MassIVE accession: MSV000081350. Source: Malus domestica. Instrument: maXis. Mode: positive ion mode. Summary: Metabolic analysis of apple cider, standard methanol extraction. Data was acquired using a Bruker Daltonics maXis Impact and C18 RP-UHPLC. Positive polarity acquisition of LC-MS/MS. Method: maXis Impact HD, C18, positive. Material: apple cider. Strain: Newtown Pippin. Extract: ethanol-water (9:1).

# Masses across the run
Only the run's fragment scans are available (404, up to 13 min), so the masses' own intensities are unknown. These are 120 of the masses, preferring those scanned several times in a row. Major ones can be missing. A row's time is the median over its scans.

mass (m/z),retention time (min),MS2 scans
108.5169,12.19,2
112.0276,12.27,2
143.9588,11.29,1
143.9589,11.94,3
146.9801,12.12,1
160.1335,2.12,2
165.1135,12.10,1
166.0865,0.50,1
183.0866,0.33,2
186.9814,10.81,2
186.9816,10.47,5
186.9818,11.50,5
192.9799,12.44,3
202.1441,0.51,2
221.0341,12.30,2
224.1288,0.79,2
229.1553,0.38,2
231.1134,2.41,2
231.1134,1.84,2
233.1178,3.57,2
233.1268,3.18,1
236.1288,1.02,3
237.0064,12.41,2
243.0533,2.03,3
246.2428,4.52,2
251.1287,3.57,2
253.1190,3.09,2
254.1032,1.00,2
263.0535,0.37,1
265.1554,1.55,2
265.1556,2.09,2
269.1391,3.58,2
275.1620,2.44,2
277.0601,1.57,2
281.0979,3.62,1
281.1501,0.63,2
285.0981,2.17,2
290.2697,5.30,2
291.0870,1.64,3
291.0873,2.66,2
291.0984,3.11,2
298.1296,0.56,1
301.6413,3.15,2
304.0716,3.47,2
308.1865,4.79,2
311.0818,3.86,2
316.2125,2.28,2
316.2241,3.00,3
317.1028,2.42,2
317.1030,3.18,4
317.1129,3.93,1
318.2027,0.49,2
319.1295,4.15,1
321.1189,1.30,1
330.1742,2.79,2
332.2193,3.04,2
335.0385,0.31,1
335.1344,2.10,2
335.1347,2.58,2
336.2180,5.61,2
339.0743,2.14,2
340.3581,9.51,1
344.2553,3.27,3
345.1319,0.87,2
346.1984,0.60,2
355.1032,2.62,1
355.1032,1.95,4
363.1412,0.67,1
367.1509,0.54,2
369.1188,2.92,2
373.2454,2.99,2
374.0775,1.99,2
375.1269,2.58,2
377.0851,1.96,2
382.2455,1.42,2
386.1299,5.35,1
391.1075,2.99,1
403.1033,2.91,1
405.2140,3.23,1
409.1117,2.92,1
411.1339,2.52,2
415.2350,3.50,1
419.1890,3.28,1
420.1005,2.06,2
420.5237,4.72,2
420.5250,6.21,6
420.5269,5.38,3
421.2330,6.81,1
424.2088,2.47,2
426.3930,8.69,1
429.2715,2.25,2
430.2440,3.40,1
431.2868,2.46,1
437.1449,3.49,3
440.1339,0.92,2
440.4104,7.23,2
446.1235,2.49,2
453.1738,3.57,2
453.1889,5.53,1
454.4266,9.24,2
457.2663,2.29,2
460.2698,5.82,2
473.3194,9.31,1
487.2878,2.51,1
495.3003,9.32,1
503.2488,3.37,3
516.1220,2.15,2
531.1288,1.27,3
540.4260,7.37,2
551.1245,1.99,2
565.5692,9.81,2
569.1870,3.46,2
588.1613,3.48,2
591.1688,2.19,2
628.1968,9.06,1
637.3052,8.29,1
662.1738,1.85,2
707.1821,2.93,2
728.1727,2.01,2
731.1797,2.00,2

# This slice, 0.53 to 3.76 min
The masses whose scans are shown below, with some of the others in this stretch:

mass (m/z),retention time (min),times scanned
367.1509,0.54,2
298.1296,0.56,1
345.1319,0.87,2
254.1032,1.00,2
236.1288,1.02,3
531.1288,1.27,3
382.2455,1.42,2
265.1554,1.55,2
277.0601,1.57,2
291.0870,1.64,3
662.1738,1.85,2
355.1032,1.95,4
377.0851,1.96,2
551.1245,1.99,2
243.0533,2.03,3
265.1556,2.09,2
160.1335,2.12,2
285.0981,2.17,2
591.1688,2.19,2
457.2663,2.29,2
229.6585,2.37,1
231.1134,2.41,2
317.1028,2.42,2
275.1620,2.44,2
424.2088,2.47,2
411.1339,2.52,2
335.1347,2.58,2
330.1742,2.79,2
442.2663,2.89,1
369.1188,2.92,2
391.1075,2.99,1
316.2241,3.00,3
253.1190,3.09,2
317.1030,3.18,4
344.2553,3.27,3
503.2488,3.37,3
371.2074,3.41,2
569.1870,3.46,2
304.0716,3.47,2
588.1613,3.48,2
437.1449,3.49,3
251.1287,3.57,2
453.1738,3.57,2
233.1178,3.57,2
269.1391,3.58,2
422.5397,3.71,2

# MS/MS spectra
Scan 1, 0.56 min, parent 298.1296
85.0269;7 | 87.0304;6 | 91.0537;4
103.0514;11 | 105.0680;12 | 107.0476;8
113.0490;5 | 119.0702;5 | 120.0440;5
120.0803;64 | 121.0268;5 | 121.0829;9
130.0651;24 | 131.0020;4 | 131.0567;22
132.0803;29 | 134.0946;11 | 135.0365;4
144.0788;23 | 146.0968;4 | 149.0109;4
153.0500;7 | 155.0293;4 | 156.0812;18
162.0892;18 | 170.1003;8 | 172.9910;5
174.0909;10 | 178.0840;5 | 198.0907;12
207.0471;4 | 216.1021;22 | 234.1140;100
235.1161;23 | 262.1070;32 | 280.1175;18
Likely formula C14H19NO6 ([M+H]+, ion C14H20NO6+). Class: Carboxylic acids and derivatives.
Chance of each structure for C14H19NO6 [M+H]+:
O=C(O)C(Cc1ccccc1)NCC1(O)OCC(O)C1O: 0.28
O=CC(NC(Cc1ccccc1)C(=O)O)C(O)C(O)CO (in silico): 0.05
O=C(O)C(Cc1ccccc1)N=CC(O)C(O)C(O)CO (in silico): 0.03
none of these: 0.64
Peak formulas, by exact mass:
m/z 91.0537 C7H7+
m/z 119.0702 C5H11O3+
m/z 120.0440 C7H6NO+
m/z 120.0803 C8H10N+
m/z 130.0651 C9H8N+
m/z 132.0803 C9H10N+
m/z 146.0968 C10H12N+
m/z 156.0812 C11H10N+
m/z 174.0909 C11H12NO+
m/z 198.0907 C13H12NO+
m/z 216.1021 C13H14NO2+
m/z 262.1070 C14H16NO4+ (2 H2O lost)
m/z 280.1175 C14H18NO5+ (H2O lost)

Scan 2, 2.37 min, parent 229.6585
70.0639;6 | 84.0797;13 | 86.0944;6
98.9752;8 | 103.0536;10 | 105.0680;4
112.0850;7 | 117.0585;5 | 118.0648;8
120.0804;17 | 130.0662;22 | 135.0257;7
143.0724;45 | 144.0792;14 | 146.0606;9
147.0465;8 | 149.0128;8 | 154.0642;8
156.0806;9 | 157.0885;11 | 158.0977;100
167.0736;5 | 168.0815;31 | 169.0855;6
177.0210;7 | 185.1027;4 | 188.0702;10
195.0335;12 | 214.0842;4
Unassigned.

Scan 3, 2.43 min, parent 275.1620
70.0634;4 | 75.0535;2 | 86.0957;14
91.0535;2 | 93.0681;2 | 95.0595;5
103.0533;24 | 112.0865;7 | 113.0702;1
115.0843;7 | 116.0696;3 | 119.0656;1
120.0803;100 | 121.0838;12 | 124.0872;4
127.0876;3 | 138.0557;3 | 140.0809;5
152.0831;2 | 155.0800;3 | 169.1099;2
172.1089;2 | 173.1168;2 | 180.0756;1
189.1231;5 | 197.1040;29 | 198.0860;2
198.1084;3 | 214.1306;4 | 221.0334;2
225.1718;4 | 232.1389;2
Ranked ion formulas (unconfirmed): C13H19N6O+, score 0.09. Fragments with one fitting formula: 140.0809 C6H10N3O+, 112.0865 C5H10N3+, 103.0533 C8H7+, 86.0957 C5H12N+.

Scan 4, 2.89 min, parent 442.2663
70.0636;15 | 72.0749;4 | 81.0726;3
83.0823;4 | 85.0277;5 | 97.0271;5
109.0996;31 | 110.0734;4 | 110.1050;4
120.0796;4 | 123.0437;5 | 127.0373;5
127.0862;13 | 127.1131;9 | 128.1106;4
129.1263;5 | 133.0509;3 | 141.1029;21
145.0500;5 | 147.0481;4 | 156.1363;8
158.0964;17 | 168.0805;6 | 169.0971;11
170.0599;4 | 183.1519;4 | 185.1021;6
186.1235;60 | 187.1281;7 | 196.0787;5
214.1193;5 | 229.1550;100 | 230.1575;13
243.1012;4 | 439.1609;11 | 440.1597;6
Likely formula C20H35N5O6 ([M+H]+, ion C20H36N5O6+). A better scan would help confirm this.
Peak formulas, by exact mass:
m/z 85.0277 C4H5O2+
m/z 123.0437 C7H7O2+
m/z 127.0862 C6H11N2O+
m/z 129.1263 C8H17O+
m/z 141.1029 C7H13N2O+
m/z 158.0964 C11H12N+
m/z 168.0805 C12H10N+
m/z 169.0971 C8H13N2O2+
m/z 170.0599 C11H8NO+
m/z 185.1021 C7H13N4O2+
m/z 186.1235 C8H16N3O2+
m/z 229.1550 C11H21N2O3+
m/z 243.1012 C15H15O3+

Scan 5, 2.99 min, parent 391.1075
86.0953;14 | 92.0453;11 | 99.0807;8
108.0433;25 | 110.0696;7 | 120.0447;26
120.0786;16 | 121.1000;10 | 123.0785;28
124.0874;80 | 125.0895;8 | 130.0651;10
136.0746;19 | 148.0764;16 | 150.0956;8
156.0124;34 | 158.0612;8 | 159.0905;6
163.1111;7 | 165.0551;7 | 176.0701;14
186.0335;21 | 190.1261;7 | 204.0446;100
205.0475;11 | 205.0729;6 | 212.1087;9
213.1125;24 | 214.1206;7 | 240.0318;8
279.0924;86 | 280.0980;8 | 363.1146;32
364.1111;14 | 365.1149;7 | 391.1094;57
Fragments with one fitting formula: 130.0651 C9H8N+, 99.0807 C6H11O+.

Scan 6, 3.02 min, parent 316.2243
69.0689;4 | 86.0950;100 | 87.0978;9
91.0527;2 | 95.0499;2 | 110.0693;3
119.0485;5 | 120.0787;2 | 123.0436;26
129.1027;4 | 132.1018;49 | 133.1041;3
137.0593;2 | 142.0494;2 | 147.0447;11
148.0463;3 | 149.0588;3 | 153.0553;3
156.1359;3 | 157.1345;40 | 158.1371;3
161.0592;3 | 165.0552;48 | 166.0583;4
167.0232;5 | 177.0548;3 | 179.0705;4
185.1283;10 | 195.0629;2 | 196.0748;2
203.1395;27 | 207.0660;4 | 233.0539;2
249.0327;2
Likely formula C15H29N3O4 ([M+H]+, ion C15H30N3O4+). A better scan would help confirm this.
Chance of each structure for C15H29N3O4 [M+H]+:
Leu-Ala-Leu, CC(C)CC(N)C(=O)NC(C)C(=O)NC(CC(C)C)C(=O)O: 0.12
none of these: 0.88
Peak formulas, by exact mass:
m/z 69.0689 C5H9+
m/z 119.0485 C8H7O+
m/z 123.0436 C7H7O2+
m/z 132.1018 C6H14NO2+
m/z 147.0447 C9H7O2+
m/z 165.0552 C9H9O3+
m/z 185.1283 C9H17N2O2+
m/z 203.1395 C9H19N2O3+

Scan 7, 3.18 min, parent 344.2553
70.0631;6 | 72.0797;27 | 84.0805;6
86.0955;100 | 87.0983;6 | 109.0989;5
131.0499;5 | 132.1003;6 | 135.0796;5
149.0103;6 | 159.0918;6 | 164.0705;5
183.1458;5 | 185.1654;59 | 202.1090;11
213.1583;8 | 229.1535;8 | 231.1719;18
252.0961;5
Likely formula C17H33N3O4 ([M+H]+, ion C17H34N3O4+). A better scan would help confirm this.
Peak formulas, by exact mass:
m/z 72.0797 C4H10N+
m/z 84.0805 C5H10N+
m/z 86.0955 C5H12N+
m/z 135.0796 C9H11O+
m/z 159.0918 C10H11N2+
m/z 164.0705 C9H10NO2+
m/z 185.1654 C10H21N2O+
m/z 213.1583 C11H21N2O2+
m/z 229.1535 C11H21N2O3+
m/z 231.1719 C14H21N3+•

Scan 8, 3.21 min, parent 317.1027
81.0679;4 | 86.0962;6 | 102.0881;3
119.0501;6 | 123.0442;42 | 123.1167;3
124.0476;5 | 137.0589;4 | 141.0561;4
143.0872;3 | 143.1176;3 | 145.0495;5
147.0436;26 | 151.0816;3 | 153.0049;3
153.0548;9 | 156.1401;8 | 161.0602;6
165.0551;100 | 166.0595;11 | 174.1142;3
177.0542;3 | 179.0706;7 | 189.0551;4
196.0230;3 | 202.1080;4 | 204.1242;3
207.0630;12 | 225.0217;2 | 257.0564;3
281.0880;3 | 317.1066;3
Composition C17H17O6+; not identified further. A better scan would help confirm this.
Peak formulas, by exact mass:
m/z 123.0442 C7H7O2+
m/z 145.0495 C6H9O4+
m/z 147.0436 C9H7O2+
m/z 153.0548 C8H9O3+
m/z 161.0602 C10H9O2+
m/z 165.0551 C9H9O3+
m/z 179.0706 C10H11O3+
m/z 189.0551 C11H9O3+

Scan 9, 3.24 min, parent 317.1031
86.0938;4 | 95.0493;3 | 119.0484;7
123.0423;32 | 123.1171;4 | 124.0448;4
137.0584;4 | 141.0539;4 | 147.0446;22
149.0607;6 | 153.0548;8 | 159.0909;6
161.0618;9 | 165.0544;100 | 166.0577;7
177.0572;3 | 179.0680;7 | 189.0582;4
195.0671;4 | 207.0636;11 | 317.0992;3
Composition C17H17O6+; not identified further. A better scan would help confirm this.
Peak formulas, by exact mass:
m/z 119.0484 C8H7O+
m/z 147.0446 C9H7O2+
m/z 153.0548 C8H9O3+
m/z 165.0544 C9H9O3+
m/z 317.0992 C17H17O6+ precursor

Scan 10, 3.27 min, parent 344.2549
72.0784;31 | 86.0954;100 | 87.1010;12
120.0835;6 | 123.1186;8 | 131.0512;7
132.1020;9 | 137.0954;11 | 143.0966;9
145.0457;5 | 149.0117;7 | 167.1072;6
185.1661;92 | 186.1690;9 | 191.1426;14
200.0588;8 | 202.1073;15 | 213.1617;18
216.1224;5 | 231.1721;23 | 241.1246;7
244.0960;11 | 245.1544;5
Best ion formula, uncertain: C17H34N3O4+. A better scan would help confirm this.

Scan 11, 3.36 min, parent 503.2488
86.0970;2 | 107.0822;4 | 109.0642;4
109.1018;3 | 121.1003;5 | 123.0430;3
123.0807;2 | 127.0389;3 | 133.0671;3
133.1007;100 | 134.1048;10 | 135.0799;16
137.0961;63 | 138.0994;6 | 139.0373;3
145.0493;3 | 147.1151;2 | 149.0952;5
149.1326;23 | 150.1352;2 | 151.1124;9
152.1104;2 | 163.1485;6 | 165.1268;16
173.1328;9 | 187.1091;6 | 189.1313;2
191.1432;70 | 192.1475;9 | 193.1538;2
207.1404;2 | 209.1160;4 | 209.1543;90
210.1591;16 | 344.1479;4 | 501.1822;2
[M+H]+ of C24H38O11; a weak lead is CC1=C(C=CC(C)OC2OC(COC3OCC(O)C(O)C3O)C(O)C(O)C2O)C(C)(C)CC(=O)C1 or something close to it. Class: Fatty Acyls.
Chance of each structure for C24H38O11 [M+H]+:
CC1=C(C=CC(C)OC2OC(COC3OCC(O)C(O)C3O)C(O)C(O)C2O)C(C)(C)CC(=O)C1: 0.25
CC1=CC(=O)CC(C)(C)C1C=CC(C)OC1OC(COC2OC(CO)C(O)C2O)C(O)C(O)C1O: 0.07
CC1=C(C=CC(C)OC2OC(CO)C(O)C(O)C2OC2OCC(O)(CO)C2O)C(C)(C)CC(=O)C1: 0.05
3-Oxo-alpha-ionol 9-[apiosyl-(1->6)-glucoside], CC1=CC(=O)CC(C)(C)C1C=CC(C)OC1OC(COC2OCC(O)(CO)C2O)C(O)C(O)C1O: 0.03
none of these: 0.60
Peak formulas, by exact mass:
m/z 109.0642 C7H9O+
m/z 121.1003 C9H13+
m/z 133.1007 C10H13+
m/z 135.0799 C9H11O+
m/z 137.0961 C9H13O+
m/z 149.0952 C10H13O+
m/z 149.1326 C11H17+
m/z 151.1124 C10H15O+
m/z 163.1485 C12H19+
m/z 165.1268 C11H17O+
m/z 173.1328 C13H17+
m/z 191.1432 C13H19O+

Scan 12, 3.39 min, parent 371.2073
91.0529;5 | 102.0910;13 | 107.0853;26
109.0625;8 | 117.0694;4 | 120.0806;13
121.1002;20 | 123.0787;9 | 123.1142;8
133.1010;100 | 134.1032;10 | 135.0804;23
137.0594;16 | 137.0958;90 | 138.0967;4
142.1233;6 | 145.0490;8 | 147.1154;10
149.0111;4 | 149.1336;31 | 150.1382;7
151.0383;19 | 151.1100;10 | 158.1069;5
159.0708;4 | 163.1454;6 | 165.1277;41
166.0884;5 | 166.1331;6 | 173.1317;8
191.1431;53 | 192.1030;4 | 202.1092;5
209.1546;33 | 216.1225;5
Mass differences fit C6H12O6 to 191.1431. Fragments with one fitting formula: 173.1317 C13H17+, 165.1277 C11H17O+, 137.0958 C9H13O+, 135.0804 C9H11O+, 133.1010 C10H13+, 121.1002 C9H13+, 120.0806 C8H10N+, 107.0853 C8H11+, 102.0910 C5H12NO+.

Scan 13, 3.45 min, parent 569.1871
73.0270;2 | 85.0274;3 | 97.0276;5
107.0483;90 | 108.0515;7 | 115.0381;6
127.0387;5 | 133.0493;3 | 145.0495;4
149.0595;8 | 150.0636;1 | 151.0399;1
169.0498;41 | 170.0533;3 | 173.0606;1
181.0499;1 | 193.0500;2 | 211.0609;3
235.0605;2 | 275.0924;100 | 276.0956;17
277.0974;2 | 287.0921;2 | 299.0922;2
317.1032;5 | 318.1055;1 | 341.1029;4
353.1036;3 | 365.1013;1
Composition C26H33O14+; not identified further. Class: Flavonoids.
Peak formulas, by exact mass:
m/z 97.0276 C5H5O2+
m/z 107.0483 C7H7O+
m/z 115.0381 C5H7O3+
m/z 127.0387 C6H7O3+
m/z 149.0595 C9H9O2+
m/z 169.0498 C8H9O4+

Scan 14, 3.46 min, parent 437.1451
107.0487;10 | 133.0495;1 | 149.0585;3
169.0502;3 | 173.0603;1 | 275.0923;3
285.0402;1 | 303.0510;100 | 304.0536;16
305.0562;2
Composition C21H25O10+; not identified further. A better scan would help confirm this.

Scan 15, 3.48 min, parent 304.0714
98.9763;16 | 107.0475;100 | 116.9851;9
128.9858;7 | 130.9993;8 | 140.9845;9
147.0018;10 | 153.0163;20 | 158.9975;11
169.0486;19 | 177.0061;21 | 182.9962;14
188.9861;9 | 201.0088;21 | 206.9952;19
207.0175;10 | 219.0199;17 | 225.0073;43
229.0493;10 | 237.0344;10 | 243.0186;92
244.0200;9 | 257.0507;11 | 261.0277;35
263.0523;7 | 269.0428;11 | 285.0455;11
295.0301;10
Probably not a sample metabolite as such: calcium adduct ion, CaC10H18NO7+.

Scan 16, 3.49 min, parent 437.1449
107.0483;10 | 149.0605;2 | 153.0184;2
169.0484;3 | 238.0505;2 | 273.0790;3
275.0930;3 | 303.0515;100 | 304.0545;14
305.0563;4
Best ion formula, uncertain: C21H25O10+. A better scan would help confirm this.

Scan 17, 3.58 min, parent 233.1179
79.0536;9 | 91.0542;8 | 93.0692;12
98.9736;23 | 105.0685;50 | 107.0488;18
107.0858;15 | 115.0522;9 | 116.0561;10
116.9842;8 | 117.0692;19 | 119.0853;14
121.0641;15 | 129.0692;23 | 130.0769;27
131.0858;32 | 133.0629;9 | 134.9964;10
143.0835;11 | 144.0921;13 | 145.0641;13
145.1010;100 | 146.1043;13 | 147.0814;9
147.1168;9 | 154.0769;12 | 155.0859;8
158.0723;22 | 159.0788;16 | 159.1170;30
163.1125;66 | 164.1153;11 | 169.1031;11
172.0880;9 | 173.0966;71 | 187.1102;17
Likely formula C14H16O3 ([M+H]+, ion C14H17O3+).
Peak formulas, by exact mass:
m/z 79.0536 C6H7+
m/z 91.0542 C7H7+
m/z 93.0692 C7H9+
m/z 107.0488 C7H7O+
m/z 107.0858 C8H11+
m/z 117.0692 C9H9+
m/z 119.0853 C9H11+
m/z 121.0641 C8H9O+
m/z 129.0692 C10H9+
m/z 130.0769 C10H10+•
m/z 131.0858 C10H11+
m/z 144.0921 C11H12+•
m/z 145.0641 C10H9O+ (C4H8O2 lost)
m/z 145.1010 C11H13+ (C3H4O3 lost)
m/z 147.1168 C11H15+ (C3H2O3 lost)
m/z 154.0769 C12H10+•
m/z 155.0859 C12H11+ (C2H6O3 lost)
m/z 158.0723 C11H10O+•
m/z 159.1170 C12H15+ (C2H2O3 lost)
m/z 173.0966 C12H13O+ (C2H4O2 lost)

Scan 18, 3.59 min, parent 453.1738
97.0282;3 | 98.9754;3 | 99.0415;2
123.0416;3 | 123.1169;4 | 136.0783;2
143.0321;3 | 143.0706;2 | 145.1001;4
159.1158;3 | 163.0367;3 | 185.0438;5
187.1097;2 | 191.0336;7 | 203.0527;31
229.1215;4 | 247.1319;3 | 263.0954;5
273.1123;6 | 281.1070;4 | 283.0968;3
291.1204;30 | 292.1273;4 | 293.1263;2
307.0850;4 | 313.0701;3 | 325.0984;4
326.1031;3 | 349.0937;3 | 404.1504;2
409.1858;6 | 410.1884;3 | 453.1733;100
Likely formula C20H30O10 ([M+Na]+, ion C20H30NaO10+).
Peak formulas, by exact mass:
m/z 97.0282 C5H5O2+
m/z 99.0415 C3H8NaO2+
m/z 123.0416 C5H8NaO2+
m/z 123.1169 C9H15+
m/z 143.0321 C4H8NaO4+
m/z 143.0706 C7H11O3+
m/z 145.1001 C11H13+
m/z 159.1158 C12H15+
m/z 163.0367 C7H8NaO3+
m/z 185.0438 C8H9O5+
m/z 187.1097 C11H16NaO+
m/z 191.0336 C10H7O4+
m/z 203.0527 C6H12NaO6+
m/z 229.1215 C15H17O2+
m/z 247.1319 C15H19O3+
m/z 283.0968 C17H15O4+
m/z 291.1204 C14H20NaO5+
m/z 292.1273 C14H21NaO5+•
m/z 453.1733 C20H30NaO10+ precursor

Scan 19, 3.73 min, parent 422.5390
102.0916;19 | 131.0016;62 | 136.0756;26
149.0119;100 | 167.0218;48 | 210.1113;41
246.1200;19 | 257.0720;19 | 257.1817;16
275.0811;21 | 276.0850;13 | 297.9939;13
Fragments with one fitting formula: 136.0756 C8H10NO+, 102.0916 C5H12NO+. Possible markers: 136.0756 (tyrosine immonium).

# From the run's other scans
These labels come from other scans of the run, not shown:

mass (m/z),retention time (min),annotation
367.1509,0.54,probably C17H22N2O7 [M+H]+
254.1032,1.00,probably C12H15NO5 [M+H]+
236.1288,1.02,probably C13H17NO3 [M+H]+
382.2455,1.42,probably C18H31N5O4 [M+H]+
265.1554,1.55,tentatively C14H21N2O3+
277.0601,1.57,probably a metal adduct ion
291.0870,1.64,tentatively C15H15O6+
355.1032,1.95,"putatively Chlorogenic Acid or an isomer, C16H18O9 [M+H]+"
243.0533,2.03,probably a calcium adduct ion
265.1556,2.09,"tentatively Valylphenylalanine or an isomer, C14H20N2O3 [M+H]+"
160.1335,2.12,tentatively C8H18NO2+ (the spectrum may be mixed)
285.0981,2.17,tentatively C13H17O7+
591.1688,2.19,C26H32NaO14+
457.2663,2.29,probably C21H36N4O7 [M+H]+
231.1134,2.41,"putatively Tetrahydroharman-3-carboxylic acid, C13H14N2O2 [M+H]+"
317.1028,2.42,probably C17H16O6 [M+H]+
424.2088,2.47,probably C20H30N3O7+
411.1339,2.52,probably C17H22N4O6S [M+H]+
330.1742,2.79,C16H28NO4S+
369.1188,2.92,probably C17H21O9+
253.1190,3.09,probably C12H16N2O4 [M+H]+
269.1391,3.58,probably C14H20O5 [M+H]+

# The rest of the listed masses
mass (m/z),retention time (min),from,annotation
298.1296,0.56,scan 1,probably C14H19NO6 [M+H]+
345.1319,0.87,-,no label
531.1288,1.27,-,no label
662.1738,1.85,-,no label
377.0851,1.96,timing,probably [M+Na]+ of the molecule that gives 355.1032 (putatively Chlorogenic Acid or an isomer)
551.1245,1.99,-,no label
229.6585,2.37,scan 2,no label
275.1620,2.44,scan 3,no label
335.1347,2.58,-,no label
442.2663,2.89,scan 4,probably C20H35N5O6 [M+H]+
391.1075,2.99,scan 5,no label
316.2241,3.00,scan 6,probably C15H29N3O4 [M+H]+
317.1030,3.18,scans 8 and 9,probably C17H17O6+
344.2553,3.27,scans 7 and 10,probably C17H33N3O4 [M+H]+
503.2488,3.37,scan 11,"tentatively CC1=C(C=CC(C)OC2OC(COC3OCC(O)C(O)C3O)C(O)C(O)C2O)C(C)(C)CC(=O)C1 or an isomer, C24H38O11 [M+H]+"
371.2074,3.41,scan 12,no label
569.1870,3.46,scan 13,C26H33O14+
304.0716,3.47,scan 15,probably a calcium adduct ion
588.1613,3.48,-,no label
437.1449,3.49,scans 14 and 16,probably C21H25O10+
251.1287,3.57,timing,probably [M+H-H2O]+ of the molecule that gives 269.1391 (C14H20O5)
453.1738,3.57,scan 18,probably C20H30O10 [M+Na]+
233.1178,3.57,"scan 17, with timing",probably [M+H-2H2O]+ of the molecule that gives 269.1391 (C14H20O5)
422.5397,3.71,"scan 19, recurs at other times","no label (perhaps background, or a peak's tail)"

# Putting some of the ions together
- At 1.95 min, 2 masses probably come from one molecule, putatively Chlorogenic Acid or an isomer (C16H18O9): 355.1032 [M+H]+ and 377.0851 [M+Na]+.
- At 3.58 min, 3 masses probably come from one molecule, C14H20O5: 269.1391 [M+H]+, 251.1287 [M+H-H2O]+ and 233.1178 [M+H-2H2O]+.